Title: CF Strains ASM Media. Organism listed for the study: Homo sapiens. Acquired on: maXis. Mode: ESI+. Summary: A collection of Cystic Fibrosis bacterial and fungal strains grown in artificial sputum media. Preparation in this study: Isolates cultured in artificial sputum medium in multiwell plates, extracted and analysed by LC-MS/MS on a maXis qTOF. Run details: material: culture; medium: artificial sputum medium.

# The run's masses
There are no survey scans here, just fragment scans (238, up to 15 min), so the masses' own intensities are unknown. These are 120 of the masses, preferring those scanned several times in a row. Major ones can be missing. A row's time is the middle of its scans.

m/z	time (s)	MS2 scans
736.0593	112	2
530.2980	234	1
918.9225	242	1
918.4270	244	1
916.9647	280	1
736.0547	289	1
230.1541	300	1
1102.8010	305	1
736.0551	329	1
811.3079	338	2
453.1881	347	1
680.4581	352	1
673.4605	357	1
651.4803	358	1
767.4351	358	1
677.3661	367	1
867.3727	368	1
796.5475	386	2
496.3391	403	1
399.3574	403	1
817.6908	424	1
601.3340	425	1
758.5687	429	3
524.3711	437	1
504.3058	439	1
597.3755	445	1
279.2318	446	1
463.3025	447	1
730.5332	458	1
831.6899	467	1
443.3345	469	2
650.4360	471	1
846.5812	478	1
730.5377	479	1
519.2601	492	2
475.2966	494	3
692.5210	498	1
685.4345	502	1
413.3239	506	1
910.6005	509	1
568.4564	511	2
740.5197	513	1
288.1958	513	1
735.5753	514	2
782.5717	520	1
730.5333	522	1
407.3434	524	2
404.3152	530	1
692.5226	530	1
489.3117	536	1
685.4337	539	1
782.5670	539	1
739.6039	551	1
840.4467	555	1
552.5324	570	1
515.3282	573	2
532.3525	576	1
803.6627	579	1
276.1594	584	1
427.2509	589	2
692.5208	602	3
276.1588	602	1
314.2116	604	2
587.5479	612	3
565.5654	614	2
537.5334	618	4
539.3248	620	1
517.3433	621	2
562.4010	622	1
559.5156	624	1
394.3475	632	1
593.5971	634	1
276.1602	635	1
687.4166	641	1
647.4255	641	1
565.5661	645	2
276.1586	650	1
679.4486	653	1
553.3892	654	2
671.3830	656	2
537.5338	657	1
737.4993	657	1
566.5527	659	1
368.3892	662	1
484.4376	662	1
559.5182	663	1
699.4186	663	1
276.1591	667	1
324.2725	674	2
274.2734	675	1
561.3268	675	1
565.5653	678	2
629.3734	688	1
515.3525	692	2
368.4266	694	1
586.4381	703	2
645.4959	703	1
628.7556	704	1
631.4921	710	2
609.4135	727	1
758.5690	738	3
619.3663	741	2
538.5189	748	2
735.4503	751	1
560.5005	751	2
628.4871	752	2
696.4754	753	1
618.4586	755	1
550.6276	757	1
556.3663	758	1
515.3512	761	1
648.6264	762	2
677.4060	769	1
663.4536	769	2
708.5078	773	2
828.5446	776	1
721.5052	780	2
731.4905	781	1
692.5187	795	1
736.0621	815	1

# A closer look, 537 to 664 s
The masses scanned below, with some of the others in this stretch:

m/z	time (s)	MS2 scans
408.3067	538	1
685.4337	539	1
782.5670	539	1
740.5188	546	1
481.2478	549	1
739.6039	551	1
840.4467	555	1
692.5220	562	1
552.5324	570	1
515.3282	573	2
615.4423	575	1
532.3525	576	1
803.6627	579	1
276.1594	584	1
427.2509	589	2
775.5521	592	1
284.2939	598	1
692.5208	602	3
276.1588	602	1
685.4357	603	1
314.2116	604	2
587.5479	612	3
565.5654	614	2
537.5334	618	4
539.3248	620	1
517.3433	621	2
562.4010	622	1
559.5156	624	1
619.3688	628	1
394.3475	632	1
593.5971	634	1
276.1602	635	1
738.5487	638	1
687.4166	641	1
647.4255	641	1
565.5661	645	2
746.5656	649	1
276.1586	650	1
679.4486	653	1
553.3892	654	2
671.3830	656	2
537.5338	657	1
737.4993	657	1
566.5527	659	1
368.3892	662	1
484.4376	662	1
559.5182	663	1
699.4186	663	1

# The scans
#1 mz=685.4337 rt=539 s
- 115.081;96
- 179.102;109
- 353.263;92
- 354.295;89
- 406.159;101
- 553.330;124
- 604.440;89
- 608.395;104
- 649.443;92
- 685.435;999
Ion formula probably C42H63NaO4P+. This ion alone may not settle the call.

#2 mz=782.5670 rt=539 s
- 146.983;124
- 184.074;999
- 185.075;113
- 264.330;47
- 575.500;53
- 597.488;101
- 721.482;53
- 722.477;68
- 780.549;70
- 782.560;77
Ion formula probably C44H81NO8P+. Confidence 0.70. Class: Glycerophospholipids.
Peak formulas, by exact mass:
- m/z 146.983 C4H4O4P+
- m/z 184.074 C5H15NO4P+
- m/z 782.560 C44H81NO8P+ (precursor)

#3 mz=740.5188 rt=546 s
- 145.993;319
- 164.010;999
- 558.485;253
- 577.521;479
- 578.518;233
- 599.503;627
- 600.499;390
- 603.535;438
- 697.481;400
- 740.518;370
Ion formula probably C41H75NO8P+. This scan alone may not settle the call. Confidence 0.78.
Peak formulas, by exact mass:
- m/z 164.010 C4H7NO4P+
- m/z 577.521 C37H69O4+
- m/z 578.518 C36H68NO4+
- m/z 599.503 C39H67O4+
- m/z 600.499 C38H66NO4+
- m/z 603.535 C39H71O4+
- m/z 697.481 C39H70O8P+ (C2H5N lost)
- m/z 740.518 C41H75NO8P+ (precursor)

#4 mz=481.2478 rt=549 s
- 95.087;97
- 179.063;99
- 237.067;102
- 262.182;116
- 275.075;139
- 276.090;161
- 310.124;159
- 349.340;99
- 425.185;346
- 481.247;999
Mass differences fit C4H8 to 425.185. By mass alone: 95.087 C7H11+. Formula: undetermined. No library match.

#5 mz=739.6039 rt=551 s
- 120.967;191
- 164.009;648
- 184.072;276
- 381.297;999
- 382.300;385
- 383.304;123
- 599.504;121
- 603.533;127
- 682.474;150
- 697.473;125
Composition C42H84NaO8+; not identified further. This scan alone may not settle the call. Confidence 0.94.
Peak formulas, by exact mass:
- m/z 381.297 C21H42NaO4+

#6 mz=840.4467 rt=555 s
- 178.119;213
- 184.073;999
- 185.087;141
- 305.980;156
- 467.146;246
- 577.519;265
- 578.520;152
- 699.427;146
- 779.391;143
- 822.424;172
Mass differences fit C2H8NO4P to 699.427. Formula: undetermined. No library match.

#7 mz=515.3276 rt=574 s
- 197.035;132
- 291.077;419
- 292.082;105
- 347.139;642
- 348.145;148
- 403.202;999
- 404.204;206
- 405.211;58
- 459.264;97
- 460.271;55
C31H48O4P+; most likely C31H47O4P as [M+H]+. No structure assigned. Confidence 0.86.
Peak formulas, by exact mass:
- m/z 197.035 C9H10O3P+
- m/z 291.077 C15H16O4P+
- m/z 347.139 C19H24O4P+
- m/z 403.202 C23H32O4P+
- m/z 459.264 C27H40O4P+ (C4H8 lost)
Possible structures for C31H47O4P [M+H]+ (probability):
- CC(=O)CP(=O)(Oc1ccc(C(C)(C)C)cc1C(C)(C)C)Oc1ccc(C(C)(C)C)cc1C(C)(C)C (in silico) (6%)
- CC(C)(C)c1cc2c(c(C(C)(C)C)c1)OP(=O)(O)Oc1c(cc(C(C)(C)C)cc1C(C)(C)C)CCC2 (6%)
- other (88%)

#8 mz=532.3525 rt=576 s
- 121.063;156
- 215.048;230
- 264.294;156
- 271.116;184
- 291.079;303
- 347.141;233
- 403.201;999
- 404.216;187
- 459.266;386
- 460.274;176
Comes out with scan 7, and the two masses fit one molecule, C31H47O4P, as [M+H]+ there and [M+NH4]+ here. Going by this scan only: Ion formula probably C33H46N3O3+. Confidence 0.60.
Peak formulas, by exact mass:
- m/z 347.141 C21H19N2O3+
- m/z 403.201 C25H27N2O3+
- m/z 459.266 C29H35N2O3+ (C4H11N lost)

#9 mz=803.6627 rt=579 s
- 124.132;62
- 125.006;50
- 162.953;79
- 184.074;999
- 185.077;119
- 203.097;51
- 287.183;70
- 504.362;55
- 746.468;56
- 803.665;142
Probably SM 40:1;O3, C45H91N2O7P, as [M+H]+. Confidence 0.75.
Peak formulas, by exact mass:
- m/z 162.953 C2N2O5P+
- m/z 184.074 C5H15NO4P+
- m/z 803.665 C45H92N2O7P+ (precursor)

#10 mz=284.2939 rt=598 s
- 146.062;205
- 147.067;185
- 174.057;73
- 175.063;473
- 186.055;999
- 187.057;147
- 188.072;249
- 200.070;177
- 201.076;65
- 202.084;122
Ion formula probably C18H38NO+. This scan alone may not settle the call. Some main peaks are unassigned, so the spectrum may be mixed.

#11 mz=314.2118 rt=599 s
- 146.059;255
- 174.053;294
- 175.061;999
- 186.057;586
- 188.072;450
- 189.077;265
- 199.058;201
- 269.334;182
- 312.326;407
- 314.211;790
C20H28NO2+; most likely C20H27NO2 as [M+H]+. No structure assigned.

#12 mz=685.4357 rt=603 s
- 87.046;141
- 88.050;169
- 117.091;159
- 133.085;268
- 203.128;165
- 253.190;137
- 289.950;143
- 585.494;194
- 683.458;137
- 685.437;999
Composition C42H63NaO4P+; not identified further. This ion alone may not settle the call.

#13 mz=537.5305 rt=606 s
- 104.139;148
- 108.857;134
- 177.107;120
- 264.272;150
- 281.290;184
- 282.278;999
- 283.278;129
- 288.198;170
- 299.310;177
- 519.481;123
Ion formula probably C34H69N2O2+. This scan alone may not settle the call. Some main peaks are unassigned, so the spectrum may be mixed.

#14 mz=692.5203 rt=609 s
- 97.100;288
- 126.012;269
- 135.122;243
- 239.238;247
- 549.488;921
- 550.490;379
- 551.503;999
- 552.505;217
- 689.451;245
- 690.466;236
Ion formula probably C37H75NO8P+.

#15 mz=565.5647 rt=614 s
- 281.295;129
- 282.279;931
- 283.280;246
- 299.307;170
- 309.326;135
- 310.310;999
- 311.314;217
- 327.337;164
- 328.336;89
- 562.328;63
Likely N-[2-(hexadecanoylamino)ethyl]octadecanamide, CCCCCCCCCCCCCCCCCC(=O)NCCNC(=O)CCCCCCCCCCCCCCC or a close isomer (C36H72N2O2, [M+H]+). Confidence 0.71.
Peak formulas, by exact mass:
- m/z 281.295 C18H37N2+
- m/z 282.279 C18H36NO+
- m/z 299.307 C18H39N2O+
- m/z 309.326 C20H41N2+
- m/z 310.310 C20H40NO+
- m/z 327.337 C20H43N2O+

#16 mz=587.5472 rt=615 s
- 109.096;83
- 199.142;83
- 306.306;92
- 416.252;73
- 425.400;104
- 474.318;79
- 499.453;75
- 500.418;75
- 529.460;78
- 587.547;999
Appears at about the same time as scan 15, and the two masses fit one molecule, C36H72N2O2, as [M+H]+ there and [M+Na]+ here. So this ion is probably C36H72N2NaO2+.

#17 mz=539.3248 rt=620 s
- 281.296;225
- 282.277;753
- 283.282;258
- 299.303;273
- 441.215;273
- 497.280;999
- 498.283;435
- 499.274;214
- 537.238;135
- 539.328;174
Ion formula probably C31H49NaO4P+. This ion alone may not settle the call.

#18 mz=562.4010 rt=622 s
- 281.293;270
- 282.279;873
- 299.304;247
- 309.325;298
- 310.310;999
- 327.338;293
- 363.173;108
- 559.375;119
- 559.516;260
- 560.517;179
Ion formula probably C33H57NO4P+. Confidence 0.52.
Peak formulas, by exact mass:
- m/z 282.279 C18H36NO+
- m/z 310.310 C20H40NO+
- m/z 363.173 C20H28O4P+
Possible structures for C33H53O4P [M+NH4]+ (probability):
- bis(2,4-ditert-butylphenyl) pentyl phosphate, CCCCCOP(=O)(Oc1ccc(C(C)(C)C)cc1C(C)(C)C)Oc1ccc(C(C)(C)C)cc1C(C)(C)C (12%)
- other (88%)

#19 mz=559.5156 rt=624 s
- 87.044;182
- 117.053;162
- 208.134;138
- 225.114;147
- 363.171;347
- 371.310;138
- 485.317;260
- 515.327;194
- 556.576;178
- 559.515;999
Ion formula probably C34H68N2NaO2+. This ion alone may not settle the call. Some main peaks are unassigned, so the spectrum may be mixed.

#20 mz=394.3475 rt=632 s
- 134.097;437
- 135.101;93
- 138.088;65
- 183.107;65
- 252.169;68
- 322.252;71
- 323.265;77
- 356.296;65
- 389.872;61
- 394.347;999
[M+H]+ of C28H43N; a weak lead is DODPA, CC(C)(C)CC(C)(C)c1ccc(Nc2ccc(C(C)(C)CC(C)(C)C)cc2)cc1 or something close to it.

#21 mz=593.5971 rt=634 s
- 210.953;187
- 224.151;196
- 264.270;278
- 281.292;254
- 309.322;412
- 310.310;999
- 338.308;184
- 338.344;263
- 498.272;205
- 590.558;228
Ion formula probably C38H77N2O2+. The call may need more than this one scan. Some main peaks are unassigned, so the spectrum may be mixed.

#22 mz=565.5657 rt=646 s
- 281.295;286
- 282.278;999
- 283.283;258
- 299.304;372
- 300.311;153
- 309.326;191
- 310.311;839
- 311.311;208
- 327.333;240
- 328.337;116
Likely N-[2-(hexadecanoylamino)ethyl]octadecanamide, CCCCCCCCCCCCCCCCCC(=O)NCCNC(=O)CCCCCCCCCCCCCCC or a close isomer (C36H72N2O2, [M+H]+). Confidence 0.73. Class: Fatty Acyls. This scan alone may not settle the call.
Peak formulas, by exact mass:
- m/z 281.295 C18H37N2+
- m/z 282.278 C18H36NO+
- m/z 299.304 C18H39N2O+
- m/z 309.326 C20H41N2+
- m/z 310.311 C20H40NO+

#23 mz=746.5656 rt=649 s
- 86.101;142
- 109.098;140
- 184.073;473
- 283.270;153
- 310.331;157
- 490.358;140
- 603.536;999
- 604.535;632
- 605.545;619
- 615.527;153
Ion formula probably C41H81NO8P+. Confidence 0.58.
Peak formulas, by exact mass:
- m/z 184.073 C5H15NO4P+
- m/z 603.536 C39H71O4+

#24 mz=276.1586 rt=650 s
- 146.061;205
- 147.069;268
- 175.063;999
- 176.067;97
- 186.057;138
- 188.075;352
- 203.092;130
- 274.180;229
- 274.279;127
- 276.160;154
C16H22NO3+; most likely C16H21NO3 as [M+H]+. No structure assigned. Confidence 0.85. Class: Quinolines and derivatives.
Peak formulas, by exact mass:
- m/z 146.061 C9H8NO+
- m/z 276.160 C16H22NO3+ (precursor)
Possible structures for C16H21NO3 [M+H]+ (probability):
- 3-hydroxy-2-(7-hydroxyheptyl)-1H-quinolin-4-one, OCCCCCCCc1nc2ccccc2c(O)c1O (in silico) (11%)
- other (89%)

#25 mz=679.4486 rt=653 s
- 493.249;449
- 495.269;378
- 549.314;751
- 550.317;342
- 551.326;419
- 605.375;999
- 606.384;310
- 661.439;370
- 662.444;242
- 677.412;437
Mass differences fit H2O to 661.439. Formula: undetermined. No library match.

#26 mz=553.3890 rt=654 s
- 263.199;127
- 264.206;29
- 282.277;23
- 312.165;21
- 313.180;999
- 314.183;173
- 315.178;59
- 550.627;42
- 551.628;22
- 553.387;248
Ion formula probably C30H58NaO5S+. Confidence 0.71.
Peak formulas, by exact mass:
- m/z 313.180 C15H30NaO3S+
- m/z 553.387 C30H58NaO5S+ (precursor)
Possible structures for C30H58O5S [M+Na]+ (probability):
- Didodecyl 3,3'-sulphinylbispropionate, CCCCCCCCCCCCOC(=O)CC[S+]([O-])CCC(=O)OCCCCCCCCCCCC (37%)
- other (63%)

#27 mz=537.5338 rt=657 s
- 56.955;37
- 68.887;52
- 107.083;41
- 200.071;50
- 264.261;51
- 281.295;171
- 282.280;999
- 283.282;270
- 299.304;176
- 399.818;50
C34H69N2O2+; most likely C34H68N2O2 as [M+H]+. No structure assigned. This scan alone may not settle the call. Confidence 0.74.
Peak formulas, by exact mass:
- m/z 281.295 C18H37N2+
- m/z 282.280 C18H36NO+
- m/z 299.304 C18H39N2O+
Possible structures for C34H68N2O2 [M+H]+ (probability):
- N-[2-(hexadecanoylamino)ethyl]hexadecanamide, CCCCCCCCCCCCCCCC(=O)NCCNC(=O)CCCCCCCCCCCCCCC (21%)
- 2-hexyl-N-[2-(2-hexyldecanoylamino)ethyl]decanamide, CCCCCCCCC(CCCCCC)C(=O)NCCNC(=O)C(CCCCCC)CCCCCCCC (3%)
- other (76%)

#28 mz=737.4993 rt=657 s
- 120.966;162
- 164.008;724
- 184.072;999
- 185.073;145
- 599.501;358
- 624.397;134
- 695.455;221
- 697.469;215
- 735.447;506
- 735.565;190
Mass differences fit C3H6 to 695.455. Formula: undetermined. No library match.

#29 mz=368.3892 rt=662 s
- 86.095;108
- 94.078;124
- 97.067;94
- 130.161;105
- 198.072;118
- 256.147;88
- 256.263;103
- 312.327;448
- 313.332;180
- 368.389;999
Ion formula probably C24H50NO+.

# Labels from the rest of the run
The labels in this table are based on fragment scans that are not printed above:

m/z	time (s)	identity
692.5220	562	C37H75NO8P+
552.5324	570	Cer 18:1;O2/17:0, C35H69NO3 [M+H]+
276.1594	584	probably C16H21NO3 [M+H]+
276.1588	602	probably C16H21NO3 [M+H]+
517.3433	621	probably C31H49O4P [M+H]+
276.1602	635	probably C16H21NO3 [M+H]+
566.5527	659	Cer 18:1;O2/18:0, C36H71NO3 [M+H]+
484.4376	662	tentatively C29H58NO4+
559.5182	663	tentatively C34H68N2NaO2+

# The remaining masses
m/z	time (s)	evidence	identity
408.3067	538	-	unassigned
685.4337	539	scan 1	tentatively C42H63NaO4P+
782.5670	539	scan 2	tentatively C44H81NO8P+
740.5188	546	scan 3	tentatively C41H75NO8P+
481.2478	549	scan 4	unassigned
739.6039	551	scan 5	probably C42H84NaO8+
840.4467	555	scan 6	unassigned
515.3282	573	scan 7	probably C31H47O4P [M+H]+
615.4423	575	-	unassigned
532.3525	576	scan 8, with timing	tentatively C33H46N3O3+, though it may just be [M+NH4]+ of the molecule that gives 515.3282 (C31H47O4P)
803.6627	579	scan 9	likely SM 40:1;O3, C45H91N2O7P [M+H]+
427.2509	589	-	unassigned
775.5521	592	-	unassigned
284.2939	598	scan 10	tentatively C18H38NO+ (the spectrum may be mixed)
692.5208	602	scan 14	tentatively C37H75NO8P+
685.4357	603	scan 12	probably C42H63NaO4P+
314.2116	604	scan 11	probably C20H27NO2 [M+H]+
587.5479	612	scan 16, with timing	probably [M+Na]+ of the molecule that gives 565.5654 (likely N-[2-(hexadecanoylamino)ethyl]octadecanamide or an isomer), usually a lab contaminant
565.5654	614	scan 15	likely N-[2-(hexadecanoylamino)ethyl]octadecanamide or an isomer, C36H72N2O2 [M+H]+, usually a lab contaminant
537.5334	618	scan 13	tentatively C34H69N2O2+ (the spectrum may be mixed)
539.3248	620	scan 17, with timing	probably [M+Na]+ of the molecule that gives 517.3433 (C31H49O4P)
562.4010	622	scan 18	tentatively C33H57NO4P+
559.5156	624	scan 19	tentatively C34H68N2NaO2+ (the spectrum may be mixed)
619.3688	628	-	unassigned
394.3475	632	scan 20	tentatively DODPA or an isomer, C28H43N [M+H]+, usually a lab contaminant
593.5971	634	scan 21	tentatively C38H77N2O2+ (the spectrum may be mixed)
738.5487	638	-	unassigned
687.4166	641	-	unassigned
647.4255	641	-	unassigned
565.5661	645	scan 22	likely N-[2-(hexadecanoylamino)ethyl]octadecanamide or an isomer, C36H72N2O2 [M+H]+, usually a lab contaminant
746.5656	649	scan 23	tentatively C41H81NO8P+
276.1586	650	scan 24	probably C16H21NO3 [M+H]+
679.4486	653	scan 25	unassigned
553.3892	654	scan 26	tentatively C30H58NaO5S+
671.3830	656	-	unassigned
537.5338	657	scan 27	probably C34H68N2O2 [M+H]+
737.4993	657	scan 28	unassigned
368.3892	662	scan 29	tentatively C24H50NO+
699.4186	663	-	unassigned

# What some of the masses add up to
- At 614 s, 2 masses probably come from one molecule, likely N-[2-(hexadecanoylamino)ethyl]octadecanamide or an isomer (C36H72N2O2), usually a lab contaminant: 565.5654 [M+H]+ and 587.5479 [M+Na]+.
- At 621 s, 2 masses probably come from one molecule, C31H49O4P: 517.3433 [M+H]+ and 539.3248 [M+Na]+.